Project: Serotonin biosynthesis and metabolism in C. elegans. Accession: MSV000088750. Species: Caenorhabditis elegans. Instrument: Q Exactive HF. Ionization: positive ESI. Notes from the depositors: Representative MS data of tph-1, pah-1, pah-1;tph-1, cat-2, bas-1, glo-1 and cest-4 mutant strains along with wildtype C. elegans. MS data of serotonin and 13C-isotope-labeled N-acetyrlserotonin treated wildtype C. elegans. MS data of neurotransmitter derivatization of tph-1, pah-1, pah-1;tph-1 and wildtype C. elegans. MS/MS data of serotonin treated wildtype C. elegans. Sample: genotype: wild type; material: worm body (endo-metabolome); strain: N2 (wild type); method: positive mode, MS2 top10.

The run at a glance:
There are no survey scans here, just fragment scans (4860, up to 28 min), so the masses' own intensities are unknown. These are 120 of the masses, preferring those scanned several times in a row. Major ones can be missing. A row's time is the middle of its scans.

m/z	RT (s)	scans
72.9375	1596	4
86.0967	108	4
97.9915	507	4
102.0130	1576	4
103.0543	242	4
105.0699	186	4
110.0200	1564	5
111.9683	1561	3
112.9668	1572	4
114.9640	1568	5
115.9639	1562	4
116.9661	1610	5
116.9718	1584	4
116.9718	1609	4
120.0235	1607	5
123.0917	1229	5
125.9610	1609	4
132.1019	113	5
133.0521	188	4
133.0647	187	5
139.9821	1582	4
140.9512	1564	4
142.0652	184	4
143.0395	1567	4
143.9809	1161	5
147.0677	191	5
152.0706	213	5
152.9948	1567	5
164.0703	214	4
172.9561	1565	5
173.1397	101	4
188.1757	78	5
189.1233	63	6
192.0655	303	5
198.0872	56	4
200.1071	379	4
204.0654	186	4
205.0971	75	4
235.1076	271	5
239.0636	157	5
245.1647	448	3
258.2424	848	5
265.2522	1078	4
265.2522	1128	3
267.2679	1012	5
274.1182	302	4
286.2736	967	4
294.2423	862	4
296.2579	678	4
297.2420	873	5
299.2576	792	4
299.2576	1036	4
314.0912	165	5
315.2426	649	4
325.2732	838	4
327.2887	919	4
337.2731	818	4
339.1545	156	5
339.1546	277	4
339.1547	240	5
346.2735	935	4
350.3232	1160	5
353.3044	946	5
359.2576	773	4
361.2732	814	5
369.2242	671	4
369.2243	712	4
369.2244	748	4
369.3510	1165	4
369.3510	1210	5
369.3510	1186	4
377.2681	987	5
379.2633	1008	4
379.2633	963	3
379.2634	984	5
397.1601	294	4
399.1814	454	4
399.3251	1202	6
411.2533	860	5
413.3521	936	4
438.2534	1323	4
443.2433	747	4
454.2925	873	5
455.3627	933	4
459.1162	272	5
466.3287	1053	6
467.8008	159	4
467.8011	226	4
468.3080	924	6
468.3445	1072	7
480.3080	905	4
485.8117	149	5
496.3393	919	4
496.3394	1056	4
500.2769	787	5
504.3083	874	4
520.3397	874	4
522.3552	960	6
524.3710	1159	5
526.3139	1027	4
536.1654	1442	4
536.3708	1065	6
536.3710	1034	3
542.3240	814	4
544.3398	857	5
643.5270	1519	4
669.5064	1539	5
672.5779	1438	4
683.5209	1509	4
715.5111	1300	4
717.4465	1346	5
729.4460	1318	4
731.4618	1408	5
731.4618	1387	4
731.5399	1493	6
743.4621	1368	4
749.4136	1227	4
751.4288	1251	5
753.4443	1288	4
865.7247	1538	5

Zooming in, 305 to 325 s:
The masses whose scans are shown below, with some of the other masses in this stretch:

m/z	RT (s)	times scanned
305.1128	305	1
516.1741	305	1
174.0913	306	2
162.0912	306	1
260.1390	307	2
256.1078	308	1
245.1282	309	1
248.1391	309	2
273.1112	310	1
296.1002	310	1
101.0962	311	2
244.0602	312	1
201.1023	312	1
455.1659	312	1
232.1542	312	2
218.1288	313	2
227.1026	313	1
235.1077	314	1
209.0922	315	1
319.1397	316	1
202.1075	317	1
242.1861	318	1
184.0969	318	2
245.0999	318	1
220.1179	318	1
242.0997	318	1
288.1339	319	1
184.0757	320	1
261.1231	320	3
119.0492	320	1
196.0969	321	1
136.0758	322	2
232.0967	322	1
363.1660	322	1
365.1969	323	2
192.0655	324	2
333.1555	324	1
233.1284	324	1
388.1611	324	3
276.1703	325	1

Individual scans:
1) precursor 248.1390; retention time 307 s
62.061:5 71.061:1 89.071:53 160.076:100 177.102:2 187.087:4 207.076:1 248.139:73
Ion C13H18N3O2+, likely [M+H]+ of C13H17N3O2; structure open. (p = 0.83).
Peak assignments:
- 248.139: C13H18N3O2+ precursor
- 187.087: C11H11N2O+
- 160.076: C10H10NO+
- 89.071: C3H9N2O+
- 62.061: C2H8NO+

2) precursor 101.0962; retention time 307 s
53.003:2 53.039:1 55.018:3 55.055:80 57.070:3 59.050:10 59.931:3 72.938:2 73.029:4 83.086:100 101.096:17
Ion C6H13O+, likely [M+H]+ of C6H12O; structure open. (p = 0.74).
Peak assignments:
- 101.096: C6H13O+ precursor
- 83.086: C6H11+
- 59.050: C3H7O+
- 55.055: C4H7+

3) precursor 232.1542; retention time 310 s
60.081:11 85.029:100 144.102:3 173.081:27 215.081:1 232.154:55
[M+H]+ of CAR 4:0, C11H21NO4 (rule-based lipid annotation). Branching and the place of the chain on the backbone are not determined.
Peak assignments:
- 232.154: C11H22NO4+ precursor
- 173.081: C8H13O4+
- 85.029: C4H5O2+
- 60.081: C3H10N+

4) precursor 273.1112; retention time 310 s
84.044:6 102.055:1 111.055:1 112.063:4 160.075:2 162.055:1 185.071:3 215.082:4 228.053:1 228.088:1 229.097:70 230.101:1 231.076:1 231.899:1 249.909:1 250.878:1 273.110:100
Tentative formulas, best first: C11H18ClN4O2+, score 0.14. Fragments with one fitting formula: 84.044 C4H6NO+.

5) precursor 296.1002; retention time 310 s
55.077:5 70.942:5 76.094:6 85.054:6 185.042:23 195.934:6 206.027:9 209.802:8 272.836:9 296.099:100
Composition C14H15N3NaO3+; not identified further. This ion alone may not settle the call.

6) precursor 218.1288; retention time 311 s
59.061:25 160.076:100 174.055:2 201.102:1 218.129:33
Ion C12H16N3O+, likely [M+H]+ of C12H15N3O; structure open. (p = 0.78). Likely class: Indoles and derivatives.
Peak assignments:
- 218.129: C12H16N3O+ precursor
- 160.076: C10H10NO+
- 59.061: C2H7N2+

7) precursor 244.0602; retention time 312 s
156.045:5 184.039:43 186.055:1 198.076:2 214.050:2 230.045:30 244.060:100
Ion C13H10NO4+, likely [M+H]+ of C13H9NO4; structure open. (p = 0.98).
Chance of each structure for C13H9NO4 [M+H]+:
- methyl 7-oxo-3H-pyrano[3,2-e]indole-2-carboxylate, COC(=O)c1cc2c(ccc3oc(=O)ccc32)[nH]1 12%
- methyl 4-oxo-1H-[1]benzofuro[3,2-b]pyridine-2-carboxylate, COC(=O)c1cc(=O)c2oc3ccccc3c2[nH]1 3%
- other 85%
Peak assignments:
- 244.060: C13H10NO4+ precursor
- 230.045: C12H8NO4+
- 184.039: C11H6NO2+
- 156.045: C10H6NO+

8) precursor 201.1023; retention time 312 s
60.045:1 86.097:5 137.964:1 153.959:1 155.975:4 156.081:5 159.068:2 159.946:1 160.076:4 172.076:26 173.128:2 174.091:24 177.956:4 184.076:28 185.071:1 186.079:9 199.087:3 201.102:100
Ion C12H13N2O+; neutral C12H12N2O, RDBE 8; structure open.
Peak assignments:
- 201.102: C12H13N2O+ precursor
- 186.079: C11H10N2O+•
- 184.076: C12H10NO+
- 174.091: C11H12NO+
- 172.076: C11H10NO+
- 160.076: C10H10NO+
- 156.081: C11H10N+
- 60.045: C2H6NO+

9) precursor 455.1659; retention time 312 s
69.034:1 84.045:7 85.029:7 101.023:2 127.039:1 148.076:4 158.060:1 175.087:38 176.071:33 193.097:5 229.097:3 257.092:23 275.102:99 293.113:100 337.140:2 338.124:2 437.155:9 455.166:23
Ion C20H27N2O10+, likely [M+H]+ of C20H26N2O10; structure open. (p = 0.77).
Peak assignments:
- 455.166: C20H27N2O10+ precursor
- 437.155: C20H25N2O9+
- 293.113: C14H17N2O5+
- 275.102: C14H15N2O4+
- 257.092: C14H13N2O3+
- 193.097: C10H13N2O2+
- 176.071: C10H10NO2+
- 175.087: C10H11N2O+
- 85.029: C4H5O2+
- 84.045: C4H6NO+

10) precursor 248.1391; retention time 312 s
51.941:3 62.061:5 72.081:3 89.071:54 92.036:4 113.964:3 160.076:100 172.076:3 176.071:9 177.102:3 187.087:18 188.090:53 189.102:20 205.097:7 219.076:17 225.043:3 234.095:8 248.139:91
Composition C13H18N3O2+; not identified further. (p = 0.92).
Peak assignments:
- 248.139: C13H18N3O2+ precursor
- 205.097: C11H13N2O2+
- 189.102: C11H13N2O+
- 187.087: C11H11N2O+
- 176.071: C10H10NO2+
- 160.076: C10H10NO+
- 89.071: C3H9N2O+
- 62.061: C2H8NO+

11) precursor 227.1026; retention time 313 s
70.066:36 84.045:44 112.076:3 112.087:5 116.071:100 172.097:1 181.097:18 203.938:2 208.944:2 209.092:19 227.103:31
Neutral formula C10H14N2O4 ([M+H]+); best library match PyroGlu-Pro, SMILES O=C1CCC(C(=O)N2CCCC2C(=O)O)N1. Regioisomers cannot be ruled out by MS2. Class: Carboxylic acids and derivatives.
Peak assignments:
- 227.103: C10H15N2O4+ precursor
- 209.092: C10H13N2O3+
- 181.097: C9H13N2O2+
- 116.071: C5H10NO2+
- 84.045: C4H6NO+ from *C1CCC(=O)N1
- 70.066: C4H8N+ pyrrolinium (proline/pyrrolidine immonium)

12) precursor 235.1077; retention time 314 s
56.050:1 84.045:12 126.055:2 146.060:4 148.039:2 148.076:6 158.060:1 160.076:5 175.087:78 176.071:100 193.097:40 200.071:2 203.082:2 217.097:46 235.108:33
Ion C12H15N2O3+, likely [M+H]+ of C12H14N2O3; structure open. (p = 0.97). Likely class: Indoles and derivatives.
Chance of each structure for C12H14N2O3 [M+H]+:
- CC(=O)NCCC1C(=O)Nc2ccc(O)cc21 (in silico) 7%
- N-[2-(3-oxo-4H-1,2-benzoxazin-4-yl)ethyl]acetamide, CC(=O)NCCC1C(=O)NOc2ccccc21 4%
- CC(=O)N1CCC2(O)c3cc(O)ccc3NC12 (in silico) 3%
- other 86%
Peak assignments:
- 235.108: C12H15N2O3+ precursor
- 217.097: C12H13N2O2+
- 193.097: C10H13N2O2+
- 176.071: C10H10NO2+
- 175.087: C10H11N2O+
- 160.076: C10H10NO+
- 148.076: C9H10NO+
- 84.045: C4H6NO+

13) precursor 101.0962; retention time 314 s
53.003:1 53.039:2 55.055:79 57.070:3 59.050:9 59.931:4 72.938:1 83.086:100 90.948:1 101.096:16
Ion C6H13O+, likely [M+H]+ of C6H12O; structure open. (p = 0.74).
Peak assignments:
- 101.096: C6H13O+ precursor
- 83.086: C6H11+
- 59.050: C3H7O+
- 55.055: C4H7+

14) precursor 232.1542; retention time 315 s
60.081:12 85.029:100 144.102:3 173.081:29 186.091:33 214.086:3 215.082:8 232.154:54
Level 3: CAR 4:0 | C11H21NO4 | [M+H]+. Branching and the place of the chain on the backbone are not determined.
Peak assignments:
- 232.154: C11H22NO4+ precursor
- 173.081: C8H13O4+
- 85.029: C4H5O2+
- 60.081: C3H10N+

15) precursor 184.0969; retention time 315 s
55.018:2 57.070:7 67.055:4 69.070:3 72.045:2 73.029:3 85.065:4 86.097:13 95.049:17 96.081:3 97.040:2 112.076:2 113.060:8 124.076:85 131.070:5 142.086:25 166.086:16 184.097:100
Composition C9H14NO3+; not identified further. (p = 0.99).
Peak assignments:
- 184.097: C9H14NO3+ precursor
- 166.086: C9H12NO2+
- 142.086: C7H12NO2+
- 131.070: C6H11O3+
- 124.076: C7H10NO+
- 113.060: C6H9O2+
- 96.081: C6H10N+
- 95.049: C6H7O+
- 86.097: C5H12N+
- 85.065: C5H9O+
- 67.055: C5H7+
- 57.070: C4H9+

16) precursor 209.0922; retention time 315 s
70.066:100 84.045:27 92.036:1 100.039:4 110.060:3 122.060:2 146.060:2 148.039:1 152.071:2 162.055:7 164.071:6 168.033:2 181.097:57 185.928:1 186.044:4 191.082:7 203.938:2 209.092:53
Appears at about the same time as scan 11, and together they fit one molecule, C10H14N2O4, as [M+H]+ there and [M+H-H2O]+ here. The ion is then C10H13N2O3+.
Peak assignments:
- 209.092: C10H13N2O3+ precursor
- 191.082: C10H11N2O2+
- 181.097: C9H13N2O2+
- 164.071: C9H10NO2+
- 162.055: C9H8NO2+
- 84.045: C4H6NO+
- 70.066: C4H8N+

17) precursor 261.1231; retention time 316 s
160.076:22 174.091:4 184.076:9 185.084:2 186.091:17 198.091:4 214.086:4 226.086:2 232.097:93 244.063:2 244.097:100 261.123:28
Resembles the [M+NH4]+ spectrum of Piperine (O=C(C=CC=Cc1ccc2c(c1)OCO2)N1CCCCC1, m/z 303.1703); the precursor differs by -C3H6. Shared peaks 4, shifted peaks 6. Likely C14H13NO3, observed as [M+NH4]+. The formula is firmer than the structure.
Peak assignments:
- 261.123: C14H17N2O3+ precursor
- 244.097: C14H14NO3+
- 232.097: C13H14NO3+
- 226.086: C14H12NO2+
- 214.086: C13H12NO2+
- 198.091: C13H12NO+
- 186.091: C12H12NO+
- 184.076: C12H10NO+
- 174.091: C11H12NO+
- 160.076: C10H10NO+

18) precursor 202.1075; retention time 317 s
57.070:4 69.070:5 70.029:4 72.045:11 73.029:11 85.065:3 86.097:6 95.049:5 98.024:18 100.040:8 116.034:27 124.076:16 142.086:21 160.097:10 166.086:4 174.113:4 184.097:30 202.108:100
Composition C9H16NO4+; not identified further. (p = 1.00). Likely class: Organooxygen compounds.
Peak assignments:
- 202.108: C9H16NO4+ precursor
- 184.097: C9H14NO3+
- 174.113: C8H16NO3+
- 166.086: C9H12NO2+
- 160.097: C7H14NO3+
- 142.086: C7H12NO2+
- 124.076: C7H10NO+
- 116.034: C4H6NO3+
- 100.040: C4H6NO2+
- 98.024: C4H4NO2+
- 95.049: C6H7O+
- 86.097: C5H12N+
- 85.065: C5H9O+
- 73.029: C3H5O2+
- 72.045: C3H6NO+
- 70.029: C3H4NO+
- 69.070: C5H9+
- 57.070: C4H9+

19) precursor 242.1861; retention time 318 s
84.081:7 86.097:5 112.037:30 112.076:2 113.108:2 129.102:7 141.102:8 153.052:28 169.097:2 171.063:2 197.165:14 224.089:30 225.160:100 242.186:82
Ion C12H24N3O2+, likely [M+H]+ of C12H23N3O2; structure open. (p = 0.75).
Chance of each structure for C12H23N3O2 [M+H]+:
- 3-(4-aminobutyl)-6-(2-methylpropyl)piperazine-2,5-dione, CC(C)CC1NC(=O)C(CCCCN)NC1=O 18%
- 3-(4-aminobutyl)-6-[(2S)-butan-2-yl]piperazine-2,5-dione, CCC(C)C1NC(=O)C(CCCCN)NC1=O (in silico) 4%
- other 78%
Peak assignments:
- 242.186: C12H24N3O2+ precursor
- 225.160: C12H21N2O2+
- 197.165: C11H21N2O+
- 141.102: C7H13N2O+
- 129.102: C6H13N2O+
- 86.097: C5H12N+
- 84.081: C5H10N+

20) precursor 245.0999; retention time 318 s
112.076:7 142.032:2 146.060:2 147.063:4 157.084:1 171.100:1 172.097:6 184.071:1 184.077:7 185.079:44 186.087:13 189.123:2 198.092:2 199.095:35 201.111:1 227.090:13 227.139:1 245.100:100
Neutral losses: H2O to 227.090, CH2O2 to 199.095, C2H4O2 to 185.079. Fragments with one fitting formula: 172.097 C8H14NO3+, 112.076 C6H10NO+.

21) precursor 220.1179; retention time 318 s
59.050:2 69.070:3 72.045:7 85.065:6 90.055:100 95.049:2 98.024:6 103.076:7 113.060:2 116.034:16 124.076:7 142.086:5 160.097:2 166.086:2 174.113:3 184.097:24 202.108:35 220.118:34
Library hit: pantothenic acid; C9H17NO5; [M+H]+; CC(C)(CO)C(O)C(=O)NCCC(=O)O. A positional isomer or stereoisomer could give the same spectrum. Belongs to Organic oxygen compounds / Organooxygen compounds.
Peak assignments:
- 220.118: C9H18NO5+ precursor
- 202.108: C9H16NO4+
- 184.097: C9H14NO3+
- 174.113: C8H16NO3+
- 166.086: C9H12NO2+
- 160.097: C7H14NO3+ from *CNC(=O)C(O)C(C)(C)CO
- 142.086: C7H12NO2+
- 124.076: C7H10NO+
- 116.034: C4H6NO3+ from *C(=O)NCCC(=O)O
- 113.060: C6H9O2+
- 103.076: C5H11O2+ from *C(O)C(C)(C)CO
- 98.024: C4H4NO2+
- 95.049: C6H7O+
- 90.055: C3H8NO2+
- 85.065: C5H9O+
- 72.045: C3H6NO+
- 69.070: C5H9+
- 59.050: C3H7O+

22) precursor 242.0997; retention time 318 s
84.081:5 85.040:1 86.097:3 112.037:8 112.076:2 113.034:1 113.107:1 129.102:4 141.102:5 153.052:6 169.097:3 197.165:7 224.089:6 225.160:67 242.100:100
Elutes with scan 21, and together they fit one molecule, C9H17NO5, as [M+H]+ there and [M+Na]+ here. The ion is then C9H17NNaO5+.

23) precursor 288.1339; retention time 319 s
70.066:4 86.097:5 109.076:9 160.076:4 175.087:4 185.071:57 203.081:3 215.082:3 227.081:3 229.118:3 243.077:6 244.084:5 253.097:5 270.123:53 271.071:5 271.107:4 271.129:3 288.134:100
Composition C15H18N3O3+; not identified further. (p = 0.97).
Peak assignments:
- 288.134: C15H18N3O3+ precursor
- 271.107: C15H15N2O3+
- 270.123: C15H16N3O2+
- 253.097: C15H13N2O2+
- 243.077: C13H11N2O3+
- 227.081: C13H11N2O2+
- 215.082: C12H11N2O2+
- 203.081: C11H11N2O2+
- 185.071: C11H9N2O+
- 175.087: C10H11N2O+
- 160.076: C10H10NO+
- 109.076: C6H9N2+
- 86.097: C5H12N+
- 70.066: C4H8N+

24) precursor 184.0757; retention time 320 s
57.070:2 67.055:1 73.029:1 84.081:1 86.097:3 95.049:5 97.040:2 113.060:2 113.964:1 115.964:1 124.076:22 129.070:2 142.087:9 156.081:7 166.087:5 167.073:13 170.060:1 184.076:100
Ion C12H10NO+, likely [M+H]+ of C12H9NO; structure open.

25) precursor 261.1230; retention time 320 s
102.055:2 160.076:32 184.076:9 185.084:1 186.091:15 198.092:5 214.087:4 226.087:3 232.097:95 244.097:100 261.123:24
Level 3: related to the [M+NH4]+ ion of Piperine, O=C(C=CC=Cc1ccc2c(c1)OCO2)N1CCCCC1, with -C3H6 (-42.0470 Da). (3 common, 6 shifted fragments) So [M+NH4]+ of C14H13NO3. The link is tentative.
Peak assignments:
- 261.123: C14H17N2O3+ precursor
- 244.097: C14H14NO3+
- 232.097: C13H14NO3+
- 226.087: C14H12NO2+
- 214.087: C13H12NO2+
- 198.092: C13H12NO+
- 186.091: C12H12NO+
- 184.076: C12H10NO+
- 160.076: C10H10NO+

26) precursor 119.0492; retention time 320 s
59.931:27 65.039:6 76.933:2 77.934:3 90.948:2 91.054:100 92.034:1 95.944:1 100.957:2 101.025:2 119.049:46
Composition C8H7O+; not identified further. Possibly formed in the source. (p = 1.00).
Peak assignments:
- 119.049: C8H7O+ precursor
- 91.054: C7H7+
- 65.039: C5H5+

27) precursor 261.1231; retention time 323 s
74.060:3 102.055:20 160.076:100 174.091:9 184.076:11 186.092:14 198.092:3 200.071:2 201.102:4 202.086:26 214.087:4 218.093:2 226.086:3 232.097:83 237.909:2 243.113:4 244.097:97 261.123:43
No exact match. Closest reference: Piperine, O=C(C=CC=Cc1ccc2c(c1)OCO2)N1CCCCC1 ([M+NH4]+ 303.1703), shifted by -42.0470 (-C3H6). (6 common, 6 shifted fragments) So [M+NH4]+ of C14H13NO3. The link is tentative.
Peak assignments:
- 261.123: C14H17N2O3+ precursor
- 244.097: C14H14NO3+
- 232.097: C13H14NO3+
- 226.086: C14H12NO2+
- 214.087: C13H12NO2+
- 200.071: C12H10NO2+
- 198.092: C13H12NO+
- 186.092: C12H12NO+
- 184.076: C12H10NO+
- 174.091: C11H12NO+
- 160.076: C10H10NO+

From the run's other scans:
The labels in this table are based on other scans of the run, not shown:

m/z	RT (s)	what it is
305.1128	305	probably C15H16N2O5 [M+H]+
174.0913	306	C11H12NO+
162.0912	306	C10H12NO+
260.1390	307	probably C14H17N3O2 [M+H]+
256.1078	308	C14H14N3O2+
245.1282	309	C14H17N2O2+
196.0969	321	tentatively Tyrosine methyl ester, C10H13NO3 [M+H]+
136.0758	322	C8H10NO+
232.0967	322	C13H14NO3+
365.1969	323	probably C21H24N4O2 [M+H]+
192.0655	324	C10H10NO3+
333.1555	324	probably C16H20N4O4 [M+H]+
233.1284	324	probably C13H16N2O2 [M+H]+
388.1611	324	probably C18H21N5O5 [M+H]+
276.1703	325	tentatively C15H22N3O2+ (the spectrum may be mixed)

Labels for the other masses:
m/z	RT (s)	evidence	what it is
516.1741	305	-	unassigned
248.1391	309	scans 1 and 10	probably C13H17N3O2 [M+H]+
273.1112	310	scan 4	unassigned
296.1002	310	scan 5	probably C14H15N3NaO3+
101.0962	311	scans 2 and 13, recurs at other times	probably C6H12O [M+H]+ (perhaps background, or a peak's tail)
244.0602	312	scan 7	probably C13H9NO4 [M+H]+
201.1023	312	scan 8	C12H13N2O+
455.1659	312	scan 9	probably C20H26N2O10 [M+H]+
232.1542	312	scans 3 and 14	CAR 4:0, C11H21NO4 [M+H]+
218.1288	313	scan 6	probably C12H15N3O [M+H]+
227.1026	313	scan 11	putatively PyroGlu-Pro, C10H14N2O4 [M+H]+
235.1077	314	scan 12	probably C12H14N2O3 [M+H]+
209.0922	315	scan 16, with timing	probably [M+H-H2O]+ of the molecule that gives 227.1026 (putatively PyroGlu-Pro)
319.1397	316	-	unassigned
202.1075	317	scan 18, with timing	probably [M+H-H2O]+ of the molecule that gives 220.1179 (putatively pantothenic acid)
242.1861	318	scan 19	probably C12H23N3O2 [M+H]+
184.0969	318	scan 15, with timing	probably [M+H-2H2O]+ of the molecule that gives 220.1179 (putatively pantothenic acid)
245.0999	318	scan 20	unassigned
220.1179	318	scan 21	putatively pantothenic acid, C9H17NO5 [M+H]+
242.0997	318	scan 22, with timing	probably [M+Na]+ of the molecule that gives 220.1179 (putatively pantothenic acid)
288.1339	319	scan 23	C15H18N3O3+
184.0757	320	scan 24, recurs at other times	probably C12H9NO [M+H]+ (perhaps background, or a peak's tail)
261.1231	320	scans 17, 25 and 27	probably C14H13NO3 [M+NH4]+
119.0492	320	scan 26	C8H7O+
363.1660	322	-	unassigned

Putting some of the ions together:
- At 313 s, 2 masses probably come from one molecule, putatively PyroGlu-Pro (C10H14N2O4): 227.1026 [M+H]+ and 209.0922 [M+H-H2O]+.
- At 318 s, 4 masses probably come from one molecule, putatively pantothenic acid (C9H17NO5): 220.1179 [M+H]+, 242.0997 [M+Na]+, 202.1075 [M+H-H2O]+ and 184.0969 [M+H-2H2O]+.